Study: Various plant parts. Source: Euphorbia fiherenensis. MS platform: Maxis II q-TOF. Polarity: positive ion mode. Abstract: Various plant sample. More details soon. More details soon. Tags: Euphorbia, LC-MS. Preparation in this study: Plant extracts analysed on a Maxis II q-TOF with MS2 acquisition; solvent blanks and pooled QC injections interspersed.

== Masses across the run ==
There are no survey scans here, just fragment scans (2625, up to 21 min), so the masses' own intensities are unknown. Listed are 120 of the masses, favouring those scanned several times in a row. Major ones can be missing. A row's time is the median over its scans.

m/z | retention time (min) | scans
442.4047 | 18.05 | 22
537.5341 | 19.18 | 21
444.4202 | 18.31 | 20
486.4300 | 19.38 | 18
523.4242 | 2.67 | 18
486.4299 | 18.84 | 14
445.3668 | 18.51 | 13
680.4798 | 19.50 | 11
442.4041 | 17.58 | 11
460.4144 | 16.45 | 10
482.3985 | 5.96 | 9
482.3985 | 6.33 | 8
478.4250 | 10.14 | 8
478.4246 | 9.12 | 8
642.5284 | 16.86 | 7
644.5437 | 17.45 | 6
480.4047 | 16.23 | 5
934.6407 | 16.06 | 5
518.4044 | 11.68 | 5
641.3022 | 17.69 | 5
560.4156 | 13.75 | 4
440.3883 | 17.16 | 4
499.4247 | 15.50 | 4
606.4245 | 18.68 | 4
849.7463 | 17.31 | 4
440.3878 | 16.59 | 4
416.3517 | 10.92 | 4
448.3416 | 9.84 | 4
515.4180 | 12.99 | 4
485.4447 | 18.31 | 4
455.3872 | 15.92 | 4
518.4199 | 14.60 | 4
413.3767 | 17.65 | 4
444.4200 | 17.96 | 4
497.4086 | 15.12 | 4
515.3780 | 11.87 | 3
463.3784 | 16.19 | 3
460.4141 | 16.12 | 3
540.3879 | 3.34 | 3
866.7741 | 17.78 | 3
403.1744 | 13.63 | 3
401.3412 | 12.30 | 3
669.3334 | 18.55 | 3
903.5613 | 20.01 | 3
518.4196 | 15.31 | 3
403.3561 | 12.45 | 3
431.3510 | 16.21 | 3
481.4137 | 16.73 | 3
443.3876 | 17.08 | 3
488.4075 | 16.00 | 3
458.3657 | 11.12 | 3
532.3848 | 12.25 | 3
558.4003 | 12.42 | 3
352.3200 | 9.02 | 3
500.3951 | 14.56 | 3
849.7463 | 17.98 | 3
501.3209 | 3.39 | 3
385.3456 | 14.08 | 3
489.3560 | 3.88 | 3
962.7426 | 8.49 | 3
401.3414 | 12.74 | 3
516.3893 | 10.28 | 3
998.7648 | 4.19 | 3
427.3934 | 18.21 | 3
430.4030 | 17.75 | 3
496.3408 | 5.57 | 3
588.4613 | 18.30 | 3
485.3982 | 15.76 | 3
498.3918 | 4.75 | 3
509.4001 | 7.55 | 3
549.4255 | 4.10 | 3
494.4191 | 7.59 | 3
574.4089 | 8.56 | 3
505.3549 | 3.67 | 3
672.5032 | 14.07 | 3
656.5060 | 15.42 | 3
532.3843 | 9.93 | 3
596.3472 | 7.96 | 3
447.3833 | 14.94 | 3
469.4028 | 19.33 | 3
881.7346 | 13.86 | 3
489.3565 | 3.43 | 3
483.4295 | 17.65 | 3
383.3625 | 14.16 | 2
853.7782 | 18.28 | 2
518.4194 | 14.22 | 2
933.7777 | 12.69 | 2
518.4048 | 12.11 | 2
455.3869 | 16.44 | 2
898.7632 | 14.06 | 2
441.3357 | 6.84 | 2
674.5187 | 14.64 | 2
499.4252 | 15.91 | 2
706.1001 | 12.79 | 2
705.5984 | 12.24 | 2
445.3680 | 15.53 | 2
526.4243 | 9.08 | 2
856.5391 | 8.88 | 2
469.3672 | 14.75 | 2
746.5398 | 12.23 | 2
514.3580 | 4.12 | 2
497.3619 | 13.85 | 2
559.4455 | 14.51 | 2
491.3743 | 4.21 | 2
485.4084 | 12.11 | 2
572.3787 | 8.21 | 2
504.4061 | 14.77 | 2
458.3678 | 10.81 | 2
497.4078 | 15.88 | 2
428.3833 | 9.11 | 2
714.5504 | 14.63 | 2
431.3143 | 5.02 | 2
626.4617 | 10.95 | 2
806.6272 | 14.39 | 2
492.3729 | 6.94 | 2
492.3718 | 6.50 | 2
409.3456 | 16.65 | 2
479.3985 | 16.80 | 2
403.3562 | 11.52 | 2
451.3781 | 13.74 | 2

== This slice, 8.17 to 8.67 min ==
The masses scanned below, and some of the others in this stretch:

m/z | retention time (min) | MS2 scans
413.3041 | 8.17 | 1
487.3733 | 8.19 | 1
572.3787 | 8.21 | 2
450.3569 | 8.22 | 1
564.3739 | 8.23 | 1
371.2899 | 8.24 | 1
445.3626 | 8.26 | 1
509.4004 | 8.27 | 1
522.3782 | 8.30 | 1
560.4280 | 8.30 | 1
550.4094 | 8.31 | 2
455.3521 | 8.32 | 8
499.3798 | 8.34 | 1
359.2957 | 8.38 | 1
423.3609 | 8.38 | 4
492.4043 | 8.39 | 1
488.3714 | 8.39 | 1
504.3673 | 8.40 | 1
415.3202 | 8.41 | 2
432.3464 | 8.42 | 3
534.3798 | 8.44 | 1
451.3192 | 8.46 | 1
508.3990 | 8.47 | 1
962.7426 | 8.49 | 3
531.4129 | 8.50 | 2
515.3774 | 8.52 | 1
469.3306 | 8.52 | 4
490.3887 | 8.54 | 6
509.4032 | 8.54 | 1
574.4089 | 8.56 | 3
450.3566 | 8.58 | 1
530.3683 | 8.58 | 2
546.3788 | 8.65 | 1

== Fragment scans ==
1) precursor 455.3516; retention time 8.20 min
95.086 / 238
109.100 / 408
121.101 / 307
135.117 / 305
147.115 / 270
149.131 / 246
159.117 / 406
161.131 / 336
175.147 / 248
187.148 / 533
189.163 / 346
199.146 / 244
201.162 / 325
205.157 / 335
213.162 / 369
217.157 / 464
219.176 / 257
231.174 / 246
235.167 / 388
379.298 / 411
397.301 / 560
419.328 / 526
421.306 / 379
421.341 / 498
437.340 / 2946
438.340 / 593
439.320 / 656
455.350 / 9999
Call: Ion C30H47O3+, likely [M+H]+ of C30H46O3; structure open. Confidence 0.77.
Fragment ions:
  95.086 C7H11+
  109.100 C8H13+
  147.115 C11H15+
  159.117 C12H15+
  175.147 C13H19+
  187.148 C14H19+
  199.146 C15H19+
  201.162 C15H21+
  205.157 C14H21O+
  213.162 C16H21+
  217.157 C15H21O+
  219.176 C15H23O+
  231.174 C16H23O+
  235.167 C15H23O2+
  379.298 C27H39O+ (C3H8O2 lost)
  419.328 C30H43O+ (2 H2O lost)
  421.306 C29H41O2+
  437.340 C30H45O2+ (H2O lost)
  439.320 C29H43O3+ (CH4 lost)
  455.350 C30H47O3+ precursor

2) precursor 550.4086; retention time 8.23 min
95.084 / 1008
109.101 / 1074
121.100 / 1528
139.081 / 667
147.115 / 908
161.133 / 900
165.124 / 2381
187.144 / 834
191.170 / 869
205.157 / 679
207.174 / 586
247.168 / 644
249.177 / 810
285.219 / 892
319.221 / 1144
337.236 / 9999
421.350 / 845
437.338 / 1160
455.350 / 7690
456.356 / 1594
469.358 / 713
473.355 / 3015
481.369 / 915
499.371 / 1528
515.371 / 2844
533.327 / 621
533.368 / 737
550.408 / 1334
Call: Ion C32H56NO6+, likely [M+NH4]+ of C32H52O6; structure open. Confidence 0.87.
Fragment ions:
  95.084 C7H11+
  109.101 C8H13+
  205.157 C14H21O+
  207.174 C14H23O+
  247.168 C16H23O2+
  285.219 C20H29O+
  337.236 C20H33O4+
  437.338 C30H45O2+
  455.350 C30H47O3+
  515.371 C32H51O5+ (H2O + NH3 lost)
  550.408 C32H56NO6+ precursor

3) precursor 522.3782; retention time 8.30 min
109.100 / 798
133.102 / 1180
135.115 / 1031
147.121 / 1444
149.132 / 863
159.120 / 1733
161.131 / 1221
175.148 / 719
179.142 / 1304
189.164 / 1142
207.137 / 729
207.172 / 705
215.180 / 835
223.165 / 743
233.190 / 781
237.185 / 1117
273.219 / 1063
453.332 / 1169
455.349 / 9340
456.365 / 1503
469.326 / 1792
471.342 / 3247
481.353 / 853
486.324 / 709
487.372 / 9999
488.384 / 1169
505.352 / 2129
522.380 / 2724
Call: Ion formula probably C30H52NO6+.

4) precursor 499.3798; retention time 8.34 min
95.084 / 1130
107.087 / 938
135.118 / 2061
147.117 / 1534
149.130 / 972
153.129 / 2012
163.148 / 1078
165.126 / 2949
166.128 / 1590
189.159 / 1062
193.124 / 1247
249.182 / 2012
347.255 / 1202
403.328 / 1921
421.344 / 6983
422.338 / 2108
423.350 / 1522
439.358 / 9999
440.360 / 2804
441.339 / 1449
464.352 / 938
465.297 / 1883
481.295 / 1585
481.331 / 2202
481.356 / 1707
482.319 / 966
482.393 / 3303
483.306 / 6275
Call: Ion formula probably C32H51O4+. A better scan would help confirm this. Confidence 0.89.
Fragment ions:
  95.084 C7H11+
  107.087 C8H11+
  147.117 C11H15+
  165.126 C11H17O+
  249.182 C16H25O2+
  347.255 C22H35O3+
  421.344 C30H45O+ (C2H6O3 lost)
  439.358 C30H47O2+ (C2H4O2 lost)
  441.339 C29H45O3+ (C3H6O lost)

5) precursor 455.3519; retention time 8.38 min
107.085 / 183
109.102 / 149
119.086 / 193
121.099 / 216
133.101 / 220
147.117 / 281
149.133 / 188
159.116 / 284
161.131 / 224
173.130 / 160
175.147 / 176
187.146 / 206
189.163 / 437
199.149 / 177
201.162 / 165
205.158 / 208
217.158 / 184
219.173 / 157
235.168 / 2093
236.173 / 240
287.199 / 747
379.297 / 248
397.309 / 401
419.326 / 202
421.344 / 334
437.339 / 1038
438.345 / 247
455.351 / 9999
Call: Composition C30H47O3+; not identified further. Confidence 1.00.
Fragment ions:
  107.085 C8H11+
  109.102 C8H13+
  119.086 C9H11+
  133.101 C10H13+
  147.117 C11H15+
  159.116 C12H15+
  175.147 C13H19+
  187.146 C14H19+
  199.149 C15H19+
  201.162 C15H21+
  205.158 C14H21O+
  217.158 C15H21O+
  219.173 C15H23O+
  235.168 C15H23O2+
  287.199 C19H27O2+
  379.297 C27H39O+ (C3H8O2 lost)
  397.309 C27H41O2+ (C3H6O lost)
  419.326 C30H43O+ (2 H2O lost)
  437.339 C30H45O2+ (H2O lost)
  455.351 C30H47O3+ precursor

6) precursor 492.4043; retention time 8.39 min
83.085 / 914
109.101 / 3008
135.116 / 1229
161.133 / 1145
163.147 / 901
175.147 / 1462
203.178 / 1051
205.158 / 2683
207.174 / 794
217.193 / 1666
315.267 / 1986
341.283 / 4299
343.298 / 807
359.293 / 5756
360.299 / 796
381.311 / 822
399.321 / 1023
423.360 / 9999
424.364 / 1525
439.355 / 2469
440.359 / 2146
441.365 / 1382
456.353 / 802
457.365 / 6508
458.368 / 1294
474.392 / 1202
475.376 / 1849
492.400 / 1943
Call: Composition C30H54NO4+; not identified further. Confidence 1.00.
Fragment ions:
  83.085 C6H11+
  109.101 C8H13+
  175.147 C13H19+
  205.158 C14H21O+
  207.174 C14H23O+
  217.193 C16H25+
  315.267 C22H35O+
  343.298 C24H39O+
  359.293 C24H39O2+
  381.311 C27H41O+
  399.321 C27H43O2+
  439.355 C30H47O2+ (2 H2O + NH3 lost)
  457.365 C30H49O3+ (H2O + NH3 lost)
  474.392 C30H52NO3+ (H2O lost)
  475.376 C30H51O4+ (NH3 lost)
  492.400 C30H54NO4+ precursor

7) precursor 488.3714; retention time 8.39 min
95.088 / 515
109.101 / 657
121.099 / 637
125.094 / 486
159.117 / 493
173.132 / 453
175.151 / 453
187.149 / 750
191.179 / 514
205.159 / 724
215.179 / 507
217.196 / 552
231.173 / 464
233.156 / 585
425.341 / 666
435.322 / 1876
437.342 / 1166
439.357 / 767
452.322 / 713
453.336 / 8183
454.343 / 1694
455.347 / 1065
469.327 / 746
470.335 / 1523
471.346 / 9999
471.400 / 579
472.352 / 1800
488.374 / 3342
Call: Ion C30H50NO4+, likely [M+NH4]+ of C30H46O4; structure open. Confidence 0.96.
Fragment ions:
  109.101 C8H13+
  125.094 C8H13O+
  159.117 C12H15+
  173.132 C13H17+
  187.149 C14H19+
  205.159 C14H21O+
  215.179 C16H23+
  217.196 C16H25+
  231.173 C16H23O+
  425.341 C29H45O2+ (CH5NO2 lost)
  435.322 C30H43O2+ (2 H2O + NH3 lost)
  453.336 C30H45O3+ (H2O + NH3 lost)
  471.346 C30H47O4+ (NH3 lost)
  488.374 C30H50NO4+ precursor

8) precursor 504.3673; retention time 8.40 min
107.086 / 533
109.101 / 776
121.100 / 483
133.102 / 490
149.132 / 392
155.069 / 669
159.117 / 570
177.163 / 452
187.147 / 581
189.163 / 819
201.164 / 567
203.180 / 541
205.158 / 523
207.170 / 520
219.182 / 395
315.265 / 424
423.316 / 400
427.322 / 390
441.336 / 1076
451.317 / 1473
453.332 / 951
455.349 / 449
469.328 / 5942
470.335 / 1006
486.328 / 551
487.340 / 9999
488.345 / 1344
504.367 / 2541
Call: Ion C30H50NO5+, likely [M+NH4]+ of C30H46O5; structure open. Confidence 0.95.
Fragment ions:
  107.086 C8H11+
  109.101 C8H13+
  133.102 C10H13+
  155.069 C8H11O3+
  159.117 C12H15+
  187.147 C14H19+
  201.164 C15H21+
  205.158 C14H21O+
  315.265 C22H35O+
  441.336 C29H45O3+ (CH5NO2 lost)
  451.317 C30H43O3+ (2 H2O + NH3 lost)
  469.328 C30H45O4+ (H2O + NH3 lost)
  487.340 C30H47O5+ (NH3 lost)
  504.367 C30H50NO5+ precursor

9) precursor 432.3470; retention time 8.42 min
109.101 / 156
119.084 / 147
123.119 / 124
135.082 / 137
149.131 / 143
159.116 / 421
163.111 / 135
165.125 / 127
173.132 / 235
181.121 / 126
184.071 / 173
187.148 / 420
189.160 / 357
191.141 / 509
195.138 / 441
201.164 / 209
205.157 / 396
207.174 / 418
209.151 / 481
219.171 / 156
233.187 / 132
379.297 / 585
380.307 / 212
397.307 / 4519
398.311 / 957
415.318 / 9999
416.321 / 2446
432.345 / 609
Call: Ion C27H46NO3+, likely [M+NH4]+ of C27H42O3; structure open. Confidence 0.95. Class: Steroids and steroid derivatives.
Fragment ions:
  159.116 C12H15+
  187.148 C14H19+
  191.141 C13H19O+
  195.138 C12H19O2+
  207.174 C14H23O+
  209.151 C13H21O2+
  379.297 C27H39O+ (2 H2O + NH3 lost)
  397.307 C27H41O2+ (H2O + NH3 lost)
  415.318 C27H43O3+ (NH3 lost)
  432.345 C27H46NO3+ precursor

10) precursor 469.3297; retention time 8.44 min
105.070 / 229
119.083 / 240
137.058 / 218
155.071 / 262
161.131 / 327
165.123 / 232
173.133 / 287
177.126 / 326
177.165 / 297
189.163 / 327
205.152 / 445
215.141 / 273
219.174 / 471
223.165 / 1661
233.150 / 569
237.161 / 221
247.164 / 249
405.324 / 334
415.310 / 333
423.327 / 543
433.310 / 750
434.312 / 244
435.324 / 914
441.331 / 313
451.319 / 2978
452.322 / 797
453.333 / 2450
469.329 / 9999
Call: Composition C30H45O4+; not identified further.

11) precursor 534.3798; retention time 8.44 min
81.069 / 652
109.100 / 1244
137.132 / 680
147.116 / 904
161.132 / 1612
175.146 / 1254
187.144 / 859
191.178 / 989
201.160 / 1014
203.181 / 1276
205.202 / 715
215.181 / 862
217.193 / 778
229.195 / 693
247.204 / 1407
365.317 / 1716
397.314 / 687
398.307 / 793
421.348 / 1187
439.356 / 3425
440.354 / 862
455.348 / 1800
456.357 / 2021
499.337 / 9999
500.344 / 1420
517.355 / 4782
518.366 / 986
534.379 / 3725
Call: Ion formula probably C31H52NO6+. Confidence 0.74.
Fragment ions:
  81.069 C6H9+
  109.100 C8H13+
  137.132 C10H17+
  147.116 C11H15+
  215.181 C16H23+
  217.193 C16H25+
  229.195 C17H25+
  247.204 C17H27O+
  365.317 C27H41+
  397.314 C27H41O2+
  398.307 C26H40NO2+
  439.356 C30H47O2+ (CH5NO4 lost)
  440.354 C29H46NO2+ (C2H6O4 lost)
  455.348 C30H47O3+ (CH5NO3 lost)
  499.337 C31H47O5+ (H2O + NH3 lost)
  517.355 C31H49O6+ (NH3 lost)
  534.379 C31H52NO6+ precursor

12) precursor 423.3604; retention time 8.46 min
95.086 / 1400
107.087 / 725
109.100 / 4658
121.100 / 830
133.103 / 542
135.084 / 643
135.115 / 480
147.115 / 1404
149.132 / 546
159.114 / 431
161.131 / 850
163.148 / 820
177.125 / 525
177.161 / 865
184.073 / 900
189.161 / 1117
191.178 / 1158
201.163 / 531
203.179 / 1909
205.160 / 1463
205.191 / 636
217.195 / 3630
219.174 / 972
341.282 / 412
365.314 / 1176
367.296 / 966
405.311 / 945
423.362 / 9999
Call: Composition C30H47O+; not identified further. Confidence 0.99. Class: Prenol lipids.
Fragment ions:
  95.086 C7H11+
  107.087 C8H11+
  109.100 C8H13+
  133.103 C10H13+
  147.115 C11H15+
  177.125 C12H17O+
  201.163 C15H21+
  205.160 C14H21O+
  217.195 C16H25+
  219.174 C15H23O+
  341.282 C24H37O+ (C6H10 lost)
  367.296 C26H39O+ (C4H8 lost)
  423.362 C30H47O+ precursor

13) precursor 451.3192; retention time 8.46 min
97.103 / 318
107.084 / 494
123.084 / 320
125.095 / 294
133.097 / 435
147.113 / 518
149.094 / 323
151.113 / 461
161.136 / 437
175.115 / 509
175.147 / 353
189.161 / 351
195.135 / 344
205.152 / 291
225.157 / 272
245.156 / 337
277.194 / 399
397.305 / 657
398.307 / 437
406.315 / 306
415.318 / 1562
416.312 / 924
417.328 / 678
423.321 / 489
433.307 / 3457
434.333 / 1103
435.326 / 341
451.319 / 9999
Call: Ion formula probably C30H43O3+. Confidence 0.50.
Fragment ions:
  97.103 C7H13+
  107.084 C8H11+
  125.095 C8H13O+
  151.113 C10H15O+
  175.147 C13H19+
  277.194 C21H25+
  397.305 C27H41O2+ (C3H2O lost)
  423.321 C29H43O2+ (CO lost)
  433.307 C30H41O2+ (H2O lost)
  451.319 C30H43O3+ precursor

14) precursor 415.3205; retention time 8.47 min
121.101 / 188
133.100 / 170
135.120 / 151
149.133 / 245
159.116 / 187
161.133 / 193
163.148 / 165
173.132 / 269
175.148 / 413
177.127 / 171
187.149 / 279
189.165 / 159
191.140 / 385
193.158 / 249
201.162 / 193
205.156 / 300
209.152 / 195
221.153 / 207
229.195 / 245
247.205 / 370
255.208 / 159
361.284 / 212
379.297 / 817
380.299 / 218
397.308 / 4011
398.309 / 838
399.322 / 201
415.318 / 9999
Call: Composition C27H43O3+; not identified further. Confidence 1.00.
Fragment ions:
  133.100 C10H13+
  159.116 C12H15+
  173.132 C13H17+
  175.148 C13H19+
  177.127 C12H17O+
  187.149 C14H19+
  193.158 C13H21O+
  201.162 C15H21+
  205.156 C14H21O+
  209.152 C13H21O2+
  221.153 C14H21O2+
  229.195 C17H25+
  247.205 C17H27O+
  361.284 C27H37+ (3 H2O lost)
  379.297 C27H39O+ (2 H2O lost)
  397.308 C27H41O2+ (H2O lost)
  415.318 C27H43O3+ precursor

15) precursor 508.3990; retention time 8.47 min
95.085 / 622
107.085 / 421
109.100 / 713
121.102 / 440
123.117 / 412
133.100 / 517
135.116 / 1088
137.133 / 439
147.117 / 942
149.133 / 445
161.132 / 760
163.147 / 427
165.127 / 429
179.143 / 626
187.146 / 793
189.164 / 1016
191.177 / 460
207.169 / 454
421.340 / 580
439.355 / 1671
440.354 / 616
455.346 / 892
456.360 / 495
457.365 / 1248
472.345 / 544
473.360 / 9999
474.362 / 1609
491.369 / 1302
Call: Ion C30H54NO5+, likely [M+NH4]+ of C30H50O5; structure open. Confidence 0.96.
Fragment ions:
  95.085 C7H11+
  107.085 C8H11+
  109.100 C8H13+
  133.100 C10H13+
  137.133 C10H17+
  147.117 C11H15+
  165.127 C11H17O+
  179.143 C12H19O+
  187.146 C14H19+
  440.354 C29H46NO2+
  455.346 C30H47O3+ (2 H2O + NH3 lost)
  473.360 C30H49O4+ (H2O + NH3 lost)
  491.369 C30H51O5+ (NH3 lost)

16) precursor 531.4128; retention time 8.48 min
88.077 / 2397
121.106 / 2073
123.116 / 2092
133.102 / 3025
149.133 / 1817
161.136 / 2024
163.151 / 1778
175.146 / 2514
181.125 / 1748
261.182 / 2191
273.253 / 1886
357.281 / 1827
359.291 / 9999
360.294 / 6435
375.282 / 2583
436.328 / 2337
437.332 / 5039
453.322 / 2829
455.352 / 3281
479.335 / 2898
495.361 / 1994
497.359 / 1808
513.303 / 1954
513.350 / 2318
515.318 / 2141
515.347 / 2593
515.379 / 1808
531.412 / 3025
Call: Ion formula probably C32H55N2O4+. This ion alone may not settle the call. Confidence 0.65.
Fragment ions:
  88.077 C4H10NO+
  133.102 C10H13+
  175.146 C13H19+
  273.253 C15H33N2O2+
  357.281 C24H37O2+
  437.332 C25H45N2O4+ (C7H10 lost)
  455.352 C30H47O3+ (C2H8N2O lost)
  515.379 C31H51N2O4+ (CH4 lost)
  531.412 C32H55N2O4+ precursor

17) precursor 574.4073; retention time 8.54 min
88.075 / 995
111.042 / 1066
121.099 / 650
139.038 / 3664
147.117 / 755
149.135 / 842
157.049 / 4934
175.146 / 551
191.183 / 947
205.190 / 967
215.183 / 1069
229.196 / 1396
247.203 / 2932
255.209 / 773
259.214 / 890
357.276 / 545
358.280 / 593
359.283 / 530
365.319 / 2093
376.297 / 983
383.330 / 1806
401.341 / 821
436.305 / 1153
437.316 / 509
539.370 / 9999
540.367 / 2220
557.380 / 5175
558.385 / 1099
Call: Neutral losses: NH3 to 557.380, H2O + NH3 to 539.370. Low-mass fragments fit 88.075 C4H10NO+.

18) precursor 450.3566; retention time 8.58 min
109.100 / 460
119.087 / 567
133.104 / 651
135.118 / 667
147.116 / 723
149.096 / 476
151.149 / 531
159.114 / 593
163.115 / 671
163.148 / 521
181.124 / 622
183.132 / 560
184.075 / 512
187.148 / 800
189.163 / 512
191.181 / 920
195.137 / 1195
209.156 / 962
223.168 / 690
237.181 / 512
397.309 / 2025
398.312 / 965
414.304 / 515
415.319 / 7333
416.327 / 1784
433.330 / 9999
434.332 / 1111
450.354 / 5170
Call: Ion C27H48NO4+, likely [M+NH4]+ of C27H44O4; structure open. Confidence 0.93.
Fragment ions:
  109.100 C8H13+
  147.116 C11H15+
  149.096 C10H13O+
  151.149 C11H19+
  184.075 C12H10NO+
  187.148 C14H19+
  195.137 C12H19O2+
  223.168 C14H23O2+
  397.309 C27H41O2+ (2 H2O + NH3 lost)
  415.319 C27H43O3+ (H2O + NH3 lost)
  433.330 C27H45O4+ (NH3 lost)
  450.354 C27H48NO4+ precursor

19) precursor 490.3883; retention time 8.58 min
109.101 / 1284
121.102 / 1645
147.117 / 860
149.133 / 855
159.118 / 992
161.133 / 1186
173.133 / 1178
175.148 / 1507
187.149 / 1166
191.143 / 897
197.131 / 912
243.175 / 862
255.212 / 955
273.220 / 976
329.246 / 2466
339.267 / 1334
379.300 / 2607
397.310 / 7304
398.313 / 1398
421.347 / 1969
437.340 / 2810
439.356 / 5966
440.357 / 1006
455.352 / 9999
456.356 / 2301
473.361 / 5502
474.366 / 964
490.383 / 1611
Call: Ion formula probably C30H52NO4+. Confidence 0.75.
Fragment ions:
  109.101 C8H13+
  147.117 C11H15+
  159.118 C12H15+
  173.133 C13H17+
  175.148 C13H19+
  187.149 C14H19+
  191.143 C13H19O+
  197.131 C15H17+
  243.175 C17H23O+
  255.212 C19H27+
  273.220 C19H29O+
  329.246 C22H33O2+
  379.300 C27H39O+
  397.310 C27H41O2+
  437.340 C30H45O2+ (2 H2O + NH3 lost)
  455.352 C30H47O3+ (H2O + NH3 lost)
  473.361 C30H49O4+ (NH3 lost)
  490.383 C30H52NO4+ precursor

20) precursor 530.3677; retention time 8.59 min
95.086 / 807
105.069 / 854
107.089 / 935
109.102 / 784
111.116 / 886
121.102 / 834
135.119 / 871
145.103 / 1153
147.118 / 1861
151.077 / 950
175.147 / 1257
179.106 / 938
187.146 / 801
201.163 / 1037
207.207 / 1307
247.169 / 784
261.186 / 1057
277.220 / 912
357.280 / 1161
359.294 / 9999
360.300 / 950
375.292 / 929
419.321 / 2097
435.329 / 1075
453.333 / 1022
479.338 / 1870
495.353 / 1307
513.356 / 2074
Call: Low-mass fragments fit 111.116 C8H15+, 109.102 C8H13+, 95.086 C7H11+.

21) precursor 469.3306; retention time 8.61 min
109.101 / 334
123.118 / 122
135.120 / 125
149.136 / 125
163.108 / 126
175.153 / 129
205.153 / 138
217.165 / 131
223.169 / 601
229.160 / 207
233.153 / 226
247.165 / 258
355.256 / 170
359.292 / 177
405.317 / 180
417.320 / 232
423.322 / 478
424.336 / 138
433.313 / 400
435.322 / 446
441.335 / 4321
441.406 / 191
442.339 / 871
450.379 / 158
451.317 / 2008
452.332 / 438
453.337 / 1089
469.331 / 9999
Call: Composition C30H45O4+; not identified further. Confidence 1.00.
Fragment ions:
  109.101 C8H13+
  223.169 C14H23O2+
  229.160 C16H21O+
  233.153 C15H21O2+
  359.292 C24H39O2+
  405.317 C29H41O+ (CH2O2 + H2O lost)
  423.322 C29H43O2+ (CH2O2 lost)
  433.313 C30H41O2+ (2 H2O lost)
  441.335 C29H45O3+ (CO lost)
  451.317 C30H43O3+ (H2O lost)
  469.331 C30H45O4+ precursor

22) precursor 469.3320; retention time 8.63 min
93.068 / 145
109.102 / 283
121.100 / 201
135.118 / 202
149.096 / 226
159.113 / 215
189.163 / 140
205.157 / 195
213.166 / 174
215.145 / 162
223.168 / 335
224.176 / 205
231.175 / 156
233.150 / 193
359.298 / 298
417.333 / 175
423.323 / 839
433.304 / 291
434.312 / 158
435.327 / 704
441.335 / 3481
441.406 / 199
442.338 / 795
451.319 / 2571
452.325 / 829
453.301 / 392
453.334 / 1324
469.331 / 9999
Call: Composition C30H45O4+; not identified further. Confidence 1.00.
Fragment ions:
  93.068 C7H9+
  109.102 C8H13+
  149.096 C10H13O+
  205.157 C14H21O+
  213.166 C16H21+
  215.145 C15H19O+
  223.168 C14H23O2+
  231.175 C16H23O+
  359.298 C24H39O2+
  423.323 C29H43O2+ (CH2O2 lost)
  441.335 C29H45O3+ (CO lost)
  451.319 C30H43O3+ (H2O lost)
  453.301 C29H41O4+ (CH4 lost)
  469.331 C30H45O4+ precursor

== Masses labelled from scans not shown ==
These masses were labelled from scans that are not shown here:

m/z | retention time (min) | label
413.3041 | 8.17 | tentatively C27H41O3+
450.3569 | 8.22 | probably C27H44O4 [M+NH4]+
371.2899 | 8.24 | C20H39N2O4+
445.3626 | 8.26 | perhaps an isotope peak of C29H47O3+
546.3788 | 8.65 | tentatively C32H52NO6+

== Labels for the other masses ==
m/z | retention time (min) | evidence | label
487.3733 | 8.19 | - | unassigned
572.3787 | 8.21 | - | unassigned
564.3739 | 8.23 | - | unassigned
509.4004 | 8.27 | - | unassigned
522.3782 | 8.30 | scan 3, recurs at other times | tentatively C30H52NO6+ (perhaps background, or a peak's tail)
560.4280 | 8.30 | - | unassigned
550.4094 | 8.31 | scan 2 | probably C32H52O6 [M+NH4]+
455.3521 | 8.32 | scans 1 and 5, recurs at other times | probably C30H46O3 [M+H]+ (perhaps background, or a peak's tail)
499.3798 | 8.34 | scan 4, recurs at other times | tentatively C32H51O4+ (perhaps background, or a peak's tail)
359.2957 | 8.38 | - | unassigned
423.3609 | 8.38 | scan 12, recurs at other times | C30H47O+ (perhaps background, or a peak's tail)
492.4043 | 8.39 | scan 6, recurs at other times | C30H54NO4+ (perhaps background, or a peak's tail)
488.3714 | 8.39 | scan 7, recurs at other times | probably C30H46O4 [M+NH4]+ (perhaps background, or a peak's tail)
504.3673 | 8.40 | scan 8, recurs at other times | probably C30H46O5 [M+NH4]+ (perhaps background, or a peak's tail)
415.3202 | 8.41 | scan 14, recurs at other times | C27H43O3+ (perhaps background, or a peak's tail)
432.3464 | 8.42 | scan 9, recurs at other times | probably C27H42O3 [M+NH4]+ (perhaps background, or a peak's tail)
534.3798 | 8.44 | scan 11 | tentatively C31H52NO6+
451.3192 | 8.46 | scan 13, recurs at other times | tentatively C30H43O3+ (perhaps background, or a peak's tail)
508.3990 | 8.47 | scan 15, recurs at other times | probably C30H50O5 [M+NH4]+ (perhaps background, or a peak's tail)
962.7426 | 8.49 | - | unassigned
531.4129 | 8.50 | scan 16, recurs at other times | tentatively C32H55N2O4+ (perhaps background, or a peak's tail)
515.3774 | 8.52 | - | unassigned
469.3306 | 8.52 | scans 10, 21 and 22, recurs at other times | probably C30H45O4+ (perhaps background, or a peak's tail)
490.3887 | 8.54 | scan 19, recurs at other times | tentatively C30H52NO4+ (perhaps background, or a peak's tail)
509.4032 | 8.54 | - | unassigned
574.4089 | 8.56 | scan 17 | unassigned
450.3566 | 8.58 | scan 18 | probably C27H44O4 [M+NH4]+
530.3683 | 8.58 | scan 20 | unassigned